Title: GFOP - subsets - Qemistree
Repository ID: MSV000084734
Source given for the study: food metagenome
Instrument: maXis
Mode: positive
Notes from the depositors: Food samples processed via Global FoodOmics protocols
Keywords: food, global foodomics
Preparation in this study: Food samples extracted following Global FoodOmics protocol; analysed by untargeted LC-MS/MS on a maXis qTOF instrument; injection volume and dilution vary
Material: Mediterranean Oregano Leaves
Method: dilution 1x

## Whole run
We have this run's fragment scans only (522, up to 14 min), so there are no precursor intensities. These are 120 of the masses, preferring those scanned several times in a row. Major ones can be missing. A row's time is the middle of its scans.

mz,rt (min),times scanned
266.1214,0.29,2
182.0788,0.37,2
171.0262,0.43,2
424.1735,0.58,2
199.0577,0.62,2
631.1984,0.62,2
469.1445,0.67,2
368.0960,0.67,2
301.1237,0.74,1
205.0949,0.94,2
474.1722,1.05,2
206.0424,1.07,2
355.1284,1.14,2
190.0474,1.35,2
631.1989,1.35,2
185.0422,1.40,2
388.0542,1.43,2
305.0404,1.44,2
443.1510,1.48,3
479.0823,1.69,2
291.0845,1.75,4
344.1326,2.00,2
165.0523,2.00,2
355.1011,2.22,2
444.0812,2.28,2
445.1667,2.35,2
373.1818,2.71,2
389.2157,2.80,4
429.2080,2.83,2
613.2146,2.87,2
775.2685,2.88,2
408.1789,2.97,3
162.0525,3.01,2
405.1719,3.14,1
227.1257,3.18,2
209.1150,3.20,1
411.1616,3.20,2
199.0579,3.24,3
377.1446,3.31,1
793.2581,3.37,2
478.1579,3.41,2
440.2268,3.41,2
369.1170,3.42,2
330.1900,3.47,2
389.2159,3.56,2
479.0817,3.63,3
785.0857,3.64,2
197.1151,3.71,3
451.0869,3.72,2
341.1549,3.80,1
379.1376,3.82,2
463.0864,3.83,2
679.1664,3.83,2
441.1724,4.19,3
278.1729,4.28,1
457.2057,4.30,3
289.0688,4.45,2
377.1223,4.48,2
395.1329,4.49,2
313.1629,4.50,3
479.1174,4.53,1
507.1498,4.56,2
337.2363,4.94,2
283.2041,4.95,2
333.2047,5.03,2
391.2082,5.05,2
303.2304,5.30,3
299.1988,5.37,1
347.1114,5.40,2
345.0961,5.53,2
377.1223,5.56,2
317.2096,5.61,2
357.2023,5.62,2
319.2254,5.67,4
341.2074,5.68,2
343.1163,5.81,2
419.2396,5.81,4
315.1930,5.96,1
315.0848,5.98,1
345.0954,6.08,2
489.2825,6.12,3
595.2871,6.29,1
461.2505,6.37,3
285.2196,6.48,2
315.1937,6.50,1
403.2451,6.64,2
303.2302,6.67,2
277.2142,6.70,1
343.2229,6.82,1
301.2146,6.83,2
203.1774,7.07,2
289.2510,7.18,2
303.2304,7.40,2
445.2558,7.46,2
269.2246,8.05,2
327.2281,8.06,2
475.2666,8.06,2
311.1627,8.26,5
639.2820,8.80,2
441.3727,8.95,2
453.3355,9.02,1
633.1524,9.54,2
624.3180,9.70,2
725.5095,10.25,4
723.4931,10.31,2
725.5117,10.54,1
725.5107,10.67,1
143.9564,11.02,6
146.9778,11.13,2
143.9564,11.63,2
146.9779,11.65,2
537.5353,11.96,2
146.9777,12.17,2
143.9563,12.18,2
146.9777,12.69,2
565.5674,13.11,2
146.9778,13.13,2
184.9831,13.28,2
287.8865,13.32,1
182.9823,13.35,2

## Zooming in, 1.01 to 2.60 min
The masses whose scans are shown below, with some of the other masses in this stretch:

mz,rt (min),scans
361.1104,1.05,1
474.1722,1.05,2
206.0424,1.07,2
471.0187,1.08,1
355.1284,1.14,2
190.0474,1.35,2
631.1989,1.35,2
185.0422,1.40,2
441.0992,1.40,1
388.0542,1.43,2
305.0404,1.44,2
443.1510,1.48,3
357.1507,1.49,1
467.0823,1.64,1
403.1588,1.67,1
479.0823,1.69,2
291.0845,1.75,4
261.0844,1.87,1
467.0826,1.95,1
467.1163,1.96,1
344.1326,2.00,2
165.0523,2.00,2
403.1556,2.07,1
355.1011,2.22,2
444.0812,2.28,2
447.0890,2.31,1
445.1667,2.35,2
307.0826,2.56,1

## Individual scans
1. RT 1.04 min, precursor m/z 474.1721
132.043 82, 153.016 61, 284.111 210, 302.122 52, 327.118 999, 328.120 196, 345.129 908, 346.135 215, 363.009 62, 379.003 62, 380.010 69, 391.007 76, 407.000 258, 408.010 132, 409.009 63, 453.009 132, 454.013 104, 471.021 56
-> [M+H]+ of C20H23N7O7; a weak lead is Folinic acid, Nc1nc(=O)c2c([nH]1)NCC(CNc1ccc(C(=O)NC(CCC(=O)O)C(=O)O)cc1)N2C=O or something close to it.
Fragment ions: 153.016 C7H5O4+ | 132.043 C8H6NO+
Ranked candidates for C20H23N7O7 [M+H]+: Folinic acid, Nc1nc(=O)c2c([nH]1)NCC(CNc1ccc(C(=O)NC(CCC(=O)O)C(=O)O)cc1)N2C=O 0.39 | 10-Formyltetrahydrofolate, Nc1nc2c(c(=O)[nH]1)NC(CN(C=O)c1ccc(C(=O)NC(CCC(=O)O)C(=O)O)cc1)CN2 0.10 | CN1C(=O)c2nc(N)nc(=O)n2CC1CNc1ccc(C(=O)NC(CCC(=O)O)C(=O)O)cc1 0.06 | Nc1nc(O)c2c(n1)NC(CNc1ccc(C(=O)NC(CCC(=O)O)C(=O)O)cc1)CN2C=O 0.04 | something else 0.41

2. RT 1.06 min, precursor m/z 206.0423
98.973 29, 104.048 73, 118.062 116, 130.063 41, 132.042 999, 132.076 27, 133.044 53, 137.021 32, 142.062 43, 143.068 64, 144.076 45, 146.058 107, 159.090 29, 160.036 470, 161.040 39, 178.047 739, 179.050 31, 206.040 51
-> [M+H]+ of C10H7NO4, probably xanthurenic acid, O=C(O)c1cc(O)c2cccc(O)c2n1.
Fragment ions: 206.040 precursor | 178.047 C9H8NO3+ (loss of CO) | 160.036 C9H6NO2+ (loss of CH2O2) | 132.042 C8H6NO+ (loss of C2H2O3) | 118.062 C8H8N+ (loss of C2O4) | 104.048 C7H6N+ (loss of C3H2O4)
Ranked candidates for C10H7NO4 [M+H]+: xanthurenic acid, O=C(O)c1cc(O)c2cccc(O)c2n1 0.74 | something else 0.26

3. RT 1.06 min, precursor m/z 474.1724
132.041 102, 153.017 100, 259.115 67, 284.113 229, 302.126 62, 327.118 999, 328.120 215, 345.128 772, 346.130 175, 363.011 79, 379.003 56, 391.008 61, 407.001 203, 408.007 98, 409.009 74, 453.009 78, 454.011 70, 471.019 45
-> [M+H]+ of C20H23N7O7; best candidate, uncertain: Folinic acid, Nc1nc(=O)c2c([nH]1)NCC(CNc1ccc(C(=O)NC(CCC(=O)O)C(=O)O)cc1)N2C=O.
Fragment ions: 153.017 C7H5O4+
Ranked candidates for C20H23N7O7 [M+H]+: Folinic acid, Nc1nc(=O)c2c([nH]1)NCC(CNc1ccc(C(=O)NC(CCC(=O)O)C(=O)O)cc1)N2C=O 0.58 | 10-Formyltetrahydrofolate, Nc1nc2c(c(=O)[nH]1)NC(CN(C=O)c1ccc(C(=O)NC(CCC(=O)O)C(=O)O)cc1)CN2 0.17 | something else 0.25

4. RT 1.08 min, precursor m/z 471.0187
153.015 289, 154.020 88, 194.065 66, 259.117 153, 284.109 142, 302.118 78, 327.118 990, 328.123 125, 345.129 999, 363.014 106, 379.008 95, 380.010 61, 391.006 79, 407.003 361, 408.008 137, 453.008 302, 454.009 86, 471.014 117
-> Best ion formula, uncertain: C21H11O13+. This scan alone may not settle the call. Much of the strong signal is not assigned to this ion.

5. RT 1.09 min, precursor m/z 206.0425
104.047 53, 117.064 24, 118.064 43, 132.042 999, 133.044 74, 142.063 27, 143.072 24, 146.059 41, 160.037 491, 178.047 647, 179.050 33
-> [M+H]+ of C10H7NO4, probably xanthurenic acid, O=C(O)c1cc(O)c2cccc(O)c2n1.
Fragment ions: 178.047 C9H8NO3+ (loss of CO) | 160.037 C9H6NO2+ (loss of CH2O2) | 132.042 C8H6NO+ (loss of C2H2O3) | 118.064 C8H8N+ (loss of C2O4) | 104.047 C7H6N+ (loss of C3H2O4)
Ranked candidates for C10H7NO4 [M+H]+: xanthurenic acid, O=C(O)c1cc(O)c2cccc(O)c2n1 0.75 | something else 0.25

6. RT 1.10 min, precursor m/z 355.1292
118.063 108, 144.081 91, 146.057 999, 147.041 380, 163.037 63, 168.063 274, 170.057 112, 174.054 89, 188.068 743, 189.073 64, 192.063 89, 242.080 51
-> Ranked ion formulas (unconfirmed): C19H19N2O5+, score 0.22. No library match.

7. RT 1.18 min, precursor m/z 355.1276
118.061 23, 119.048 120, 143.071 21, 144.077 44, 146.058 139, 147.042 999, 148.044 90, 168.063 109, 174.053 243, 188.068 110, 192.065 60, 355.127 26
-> Ranked ion formulas (unconfirmed): C19H19N2O5+, score 0.78. The first would be C19H18N2O5 as [M+H]+. Assuming C19H19N2O5+: assigned ions: 192.065 C10H10NO3+, 188.068 C11H10NO2+, 174.053 C10H8NO2+, 168.063 C8H10NO3+, 147.042 C9H7O2+, 146.058 C9H8NO+, 119.048 C8H7O+. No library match.

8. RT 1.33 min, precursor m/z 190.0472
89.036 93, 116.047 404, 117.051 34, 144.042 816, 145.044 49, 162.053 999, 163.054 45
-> [M+H]+ of C10H7NO3, probably Kynurenic acid, O=C(O)c1cc(=O)c2ccccc2[nH]1.
Fragment ions: 162.053 C9H8NO2+ (loss of CO) | 144.042 C9H6NO+ (loss of CH2O2) | 116.047 C8H6N+ (loss of C2H2O3) | 89.036 C7H5+ (loss of C3H3NO3)
Ranked candidates for C10H7NO3 [M+H]+: Kynurenic acid, O=C(O)c1cc(=O)c2ccccc2[nH]1 0.78 | 8-hydroxy-2-quinolinecarboxylic acid, O=C(O)c1ccc2cccc(O)c2n1 0.05 | something else 0.17

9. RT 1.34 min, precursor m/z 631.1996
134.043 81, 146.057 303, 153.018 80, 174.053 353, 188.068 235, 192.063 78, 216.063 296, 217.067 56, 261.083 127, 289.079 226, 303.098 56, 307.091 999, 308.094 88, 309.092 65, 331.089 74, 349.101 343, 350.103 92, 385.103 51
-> Ion C26H35N2O16+, likely [M+H]+ of C26H34N2O16; structure open.
Fragment ions: 385.103 C12H21N2O12+ | 349.101 C16H17N2O7+ | 331.089 C16H15N2O6+ | 307.091 C14H15N2O6+ | 289.079 C14H13N2O5+ | 261.083 C13H13N2O4+ | 216.063 C12H10NO3+ | 192.063 C10H10NO3+ | 188.068 C11H10NO2+ | 174.053 C10H8NO2+ | 146.057 C9H8NO+ | 134.043 C4H8NO4+
Ranked candidates for C26H34N2O16 [M+H]+: O=C(O)CC(NC(=O)CC1C(=O)N(C2OC(CO)C(OC3OC(CO)C(O)C(O)C3O)C(O)C2O)c2ccccc21)C(=O)O 0.10 | O=C(O)CC(NC(=O)Cc1cn(C2OC(CO)C(O)C(O)C2OC2OC(CO)C(O)C(O)C2O)c2cccc(O)c12)C(=O)O (in silico) 0.03 | something else 0.87

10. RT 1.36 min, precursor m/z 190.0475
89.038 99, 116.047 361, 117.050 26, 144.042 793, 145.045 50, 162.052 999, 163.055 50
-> [M+H]+ of C10H7NO3, probably Kynurenic acid, O=C(O)c1cc(=O)c2ccccc2[nH]1.
Fragment ions: 162.052 C9H8NO2+ (loss of CO) | 144.042 C9H6NO+ (loss of CH2O2) | 116.047 C8H6N+ (loss of C2H2O3) | 89.038 C7H5+ (loss of C3H3NO3)
Ranked candidates for C10H7NO3 [M+H]+: Kynurenic acid, O=C(O)c1cc(=O)c2ccccc2[nH]1 0.79 | 8-hydroxy-2-quinolinecarboxylic acid, O=C(O)c1ccc2cccc(O)c2n1 0.05 | something else 0.16

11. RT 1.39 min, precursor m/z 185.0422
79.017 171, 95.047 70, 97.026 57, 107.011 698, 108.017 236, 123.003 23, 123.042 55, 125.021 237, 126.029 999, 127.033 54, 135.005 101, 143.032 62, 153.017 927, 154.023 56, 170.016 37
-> [M+H]+ of C8H8O5; best candidate, uncertain: Methylgallate, COC(=O)c1cc(O)c(O)c(O)c1.
Fragment ions: 153.017 C7H5O4+ (loss of CH4O) | 143.032 C6H7O4+ (loss of C2H2O) | 125.021 C6H5O3+ (loss of C2H4O2) | 123.042 C7H7O2+ (loss of CH2O3) | 97.026 C5H5O2+ (loss of C3H4O3) | 95.047 C6H7O+ (loss of C2H2O4) | 79.017 C5H3O+ (loss of C3H6O4)
Ranked candidates for C8H8O5 [M+H]+: Methylgallate, COC(=O)c1cc(O)c(O)c(O)c1 0.64 | something else 0.36

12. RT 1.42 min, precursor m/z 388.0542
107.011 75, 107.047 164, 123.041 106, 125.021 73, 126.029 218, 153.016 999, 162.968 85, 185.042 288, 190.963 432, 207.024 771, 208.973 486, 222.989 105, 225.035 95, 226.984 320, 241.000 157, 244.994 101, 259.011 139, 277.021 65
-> Losses from the precursor: C5H7NO3 to 259.011. Ranked ion formulas (unconfirmed): C15H13F3N3O4S+, score 0.24. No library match.

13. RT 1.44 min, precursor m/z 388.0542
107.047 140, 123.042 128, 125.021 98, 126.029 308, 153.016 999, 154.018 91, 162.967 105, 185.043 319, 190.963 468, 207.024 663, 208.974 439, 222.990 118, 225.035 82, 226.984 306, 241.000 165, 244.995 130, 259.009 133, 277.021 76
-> Losses from the precursor: C5H7NO3 to 259.009. Ranked ion formulas (unconfirmed): C15H13F3N3O4S+, score 0.24. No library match.

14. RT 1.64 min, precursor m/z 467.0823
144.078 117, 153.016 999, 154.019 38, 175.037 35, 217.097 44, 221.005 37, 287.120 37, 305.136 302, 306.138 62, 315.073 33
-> Ion C20H19O13+, likely [M+H-H2O]+ of C20H20O14; structure open.
Fragment ions: 153.016 C7H5O4+

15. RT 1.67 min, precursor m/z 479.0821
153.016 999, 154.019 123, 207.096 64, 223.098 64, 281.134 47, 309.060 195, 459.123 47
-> Ion formula C21H19O13+; adduct and structure open.
Fragment ions: 309.060 C14H13O8+ (loss of C7H6O5) | 153.016 C7H5O4+
Ranked candidates for C21H18O13 [M+H]+: O=C(OC1CC2(O)CC(OC2=O)C1OC(=O)c1cc(O)c(O)c(O)c1)c1cc(O)c(O)c(O)c1 0.10 | 3,5-Di-O-galloylshikimic acid, O=C(O)C1=CC(OC(=O)c2cc(O)c(O)c(O)c2)C(O)C(OC(=O)c2cc(O)c(O)c(O)c2)C1 0.10 | O=C(O)C1=CC(O)C(OC(=O)c2cc(O)c(O)c(O)c2)C(OC(=O)c2cc(O)c(O)c(O)c2)C1 0.09 | something else 0.71

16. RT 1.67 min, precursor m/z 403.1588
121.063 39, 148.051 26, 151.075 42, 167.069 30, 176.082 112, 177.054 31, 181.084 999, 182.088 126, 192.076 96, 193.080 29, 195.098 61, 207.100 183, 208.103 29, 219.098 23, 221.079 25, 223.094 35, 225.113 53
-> Best ion formula, uncertain: C18H27O10+. This scan alone may not settle the call.
Fragment ions: 207.100 C12H15O3+ (loss of C6H12O7) | 195.098 C11H15O3+ | 181.084 C10H13O3+ | 151.075 C9H11O2+

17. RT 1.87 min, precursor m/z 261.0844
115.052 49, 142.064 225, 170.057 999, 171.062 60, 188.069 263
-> [M+H]+ of C13H12N2O4; best candidate, uncertain: O=C(O)C1Cc2c([nH]c3ccccc23)C(C(=O)O)N1.
Fragment ions: 188.069 C11H10NO2+ (loss of C2H3NO2) | 170.057 C11H8NO+ (loss of C2H5NO3) | 142.064 C10H8N+ (loss of C3H5NO4) | 115.052 C9H7+ (loss of C4H6N2O4)
Ranked candidates for C13H12N2O4 [M+H]+: O=C(O)C1Cc2c([nH]c3ccccc23)C(C(=O)O)N1 0.59 | something else 0.41

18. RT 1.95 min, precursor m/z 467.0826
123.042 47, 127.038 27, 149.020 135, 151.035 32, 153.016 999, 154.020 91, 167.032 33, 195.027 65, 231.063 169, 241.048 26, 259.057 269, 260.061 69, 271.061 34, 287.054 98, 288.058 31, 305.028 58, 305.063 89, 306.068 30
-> Ion C20H19O13+, likely [M+H]+ of C20H18O13; structure open.
Fragment ions: 305.063 C15H13O7+ (loss of C5H6O6) | 305.028 C14H9O8+ (loss of C6H10O5) | 287.054 C15H11O6+ (loss of C5H8O7) | 259.057 C14H11O5+ | 231.063 C13H11O4+ | 195.027 C9H7O5+ | 153.016 C7H5O4+ | 149.020 C8H5O3+ | 123.042 C7H7O2+

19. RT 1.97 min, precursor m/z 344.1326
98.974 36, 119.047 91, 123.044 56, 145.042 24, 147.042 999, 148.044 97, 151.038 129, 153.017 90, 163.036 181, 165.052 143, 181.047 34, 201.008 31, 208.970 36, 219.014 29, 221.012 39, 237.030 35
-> [M+NH4]+ of C15H18O8; a weak lead is Coumaroyl Hexoside, O=C(C=Cc1ccc(O)cc1)OC1OC(CO)C(O)C(O)C1O or something close to it.
Fragment ions: 165.052 C9H9O3+ (loss of C6H13NO5) | 163.036 C9H7O3+ (loss of C6H15NO5) | 153.017 C7H5O4+ (loss of C8H17NO4) | 151.038 C8H7O3+ (loss of C7H15NO5) | 147.042 C9H7O2+ (loss of C6H15NO6) | 123.044 C7H7O2+ | 119.047 C8H7O+

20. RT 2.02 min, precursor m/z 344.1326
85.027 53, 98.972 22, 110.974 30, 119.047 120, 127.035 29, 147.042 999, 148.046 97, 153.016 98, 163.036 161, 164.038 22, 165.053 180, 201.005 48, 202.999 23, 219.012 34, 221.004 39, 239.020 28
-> [M+NH4]+ of C15H18O8; a weak lead is Coumaroyl Hexoside, O=C(C=Cc1ccc(O)cc1)OC1OC(CO)C(O)C(O)C1O or something close to it.
Fragment ions: 165.053 C9H9O3+ (loss of C6H13NO5) | 163.036 C9H7O3+ (loss of C6H15NO5) | 153.016 C7H5O4+ (loss of C8H17NO4) | 147.042 C9H7O2+ (loss of C6H15NO6) | 119.047 C8H7O+ | 85.027 C4H5O2+

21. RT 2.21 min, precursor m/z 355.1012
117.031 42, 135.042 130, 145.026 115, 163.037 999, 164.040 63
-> Chlorogenic Acid, C16H18O9, [M+H]+, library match (level 2). SMILES c1(O)cc(C=CC(=O)OC2CC(O)(C(=O)O)CC(O)C2O)ccc1O The spectrum does not separate it from Cryptochlorogenic acid (O=C(C=Cc1ccc(O)c(O)c1)OC1C(O)CC(O)(C(=O)O)CC1O).
Fragment ions: 163.037 C9H7O3+ (loss of C7H12O6) | 145.026 C9H5O2+ | 135.042 C8H7O2+ | 117.031 C8H5O+

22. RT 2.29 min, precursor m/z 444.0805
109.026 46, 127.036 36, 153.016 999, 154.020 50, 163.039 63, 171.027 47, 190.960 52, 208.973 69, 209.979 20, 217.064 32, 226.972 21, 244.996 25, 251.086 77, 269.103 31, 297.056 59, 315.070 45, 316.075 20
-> No formula scored well. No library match.

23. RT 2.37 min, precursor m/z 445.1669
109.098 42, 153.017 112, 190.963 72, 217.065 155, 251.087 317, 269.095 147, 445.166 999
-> Ranked ion formulas (unconfirmed): C18H30NaO11+, score 0.19. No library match.

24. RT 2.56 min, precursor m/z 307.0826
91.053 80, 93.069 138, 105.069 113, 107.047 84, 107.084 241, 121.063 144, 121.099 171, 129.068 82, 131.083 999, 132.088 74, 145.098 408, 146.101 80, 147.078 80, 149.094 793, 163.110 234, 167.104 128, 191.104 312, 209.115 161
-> Ion C12H19O7S+, likely [M+H]+ of C12H18O7S; structure open.
Fragment ions: 209.115 C12H17O3+ (loss of H2O4S) | 167.104 C10H15O2+ (loss of C2H4O5S) | 163.110 C11H15O+ (loss of CH4O6S) | 149.094 C10H13O+ (loss of C2H6O6S) | 147.078 C10H11O+ | 131.083 C10H11+ | 129.068 C10H9+ | 121.099 C9H13+ (loss of C3H6O7S) | 121.063 C8H9O+ (loss of C4H10O6S) | 107.084 C8H11+ (loss of C4H8O7S) | 107.047 C7H7O+ | 105.069 C8H9+ | 93.069 C7H9+ | 91.053 C7H7+
Ranked candidates for C12H18O7S [M+H]+: Sulfo jasmonate, O=C(O)CC1CCC(=O)C1CC=CCCOS(=O)(=O)O 0.30 | CC(C=CCC1C(=O)CCC1CC(=O)O)OS(=O)(=O)O 0.13 | something else 0.57

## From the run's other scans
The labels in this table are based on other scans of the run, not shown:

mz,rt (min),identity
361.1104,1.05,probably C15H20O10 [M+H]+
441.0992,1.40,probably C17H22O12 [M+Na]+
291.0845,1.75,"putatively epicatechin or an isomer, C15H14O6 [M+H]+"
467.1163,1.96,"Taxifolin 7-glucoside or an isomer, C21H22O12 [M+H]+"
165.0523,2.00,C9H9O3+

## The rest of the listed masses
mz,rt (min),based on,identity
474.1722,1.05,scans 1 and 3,"tentatively Folinic acid or an isomer, C20H23N7O7 [M+H]+"
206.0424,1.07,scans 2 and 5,"likely xanthurenic acid, C10H7NO4 [M+H]+"
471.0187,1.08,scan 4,tentatively C21H11O13+ (the spectrum may be mixed)
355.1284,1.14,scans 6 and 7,not assigned
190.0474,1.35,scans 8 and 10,"likely Kynurenic acid, C10H7NO3 [M+H]+"
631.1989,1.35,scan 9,probably C26H34N2O16 [M+H]+
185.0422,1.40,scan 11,"tentatively Methylgallate, C8H8O5 [M+H]+"
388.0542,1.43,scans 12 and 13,not assigned
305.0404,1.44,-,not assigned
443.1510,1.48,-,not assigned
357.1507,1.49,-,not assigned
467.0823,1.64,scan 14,probably C20H20O14 [M+H-H2O]+
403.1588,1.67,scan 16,tentatively C18H27O10+
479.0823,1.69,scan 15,C21H19O13+
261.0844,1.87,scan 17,"tentatively O=C(O)C1Cc2c([nH]c3ccccc23)C(C(=O)O)N1, C13H12N2O4 [M+H]+"
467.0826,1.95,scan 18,probably C20H18O13 [M+H]+
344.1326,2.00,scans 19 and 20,"tentatively Coumaroyl Hexoside or an isomer, C15H18O8 [M+NH4]+"
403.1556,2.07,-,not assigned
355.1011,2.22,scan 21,"putatively Chlorogenic Acid or an isomer, C16H18O9 [M+H]+"
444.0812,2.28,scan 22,not assigned
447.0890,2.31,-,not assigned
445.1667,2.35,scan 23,not assigned
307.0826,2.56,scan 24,probably C12H18O7S [M+H]+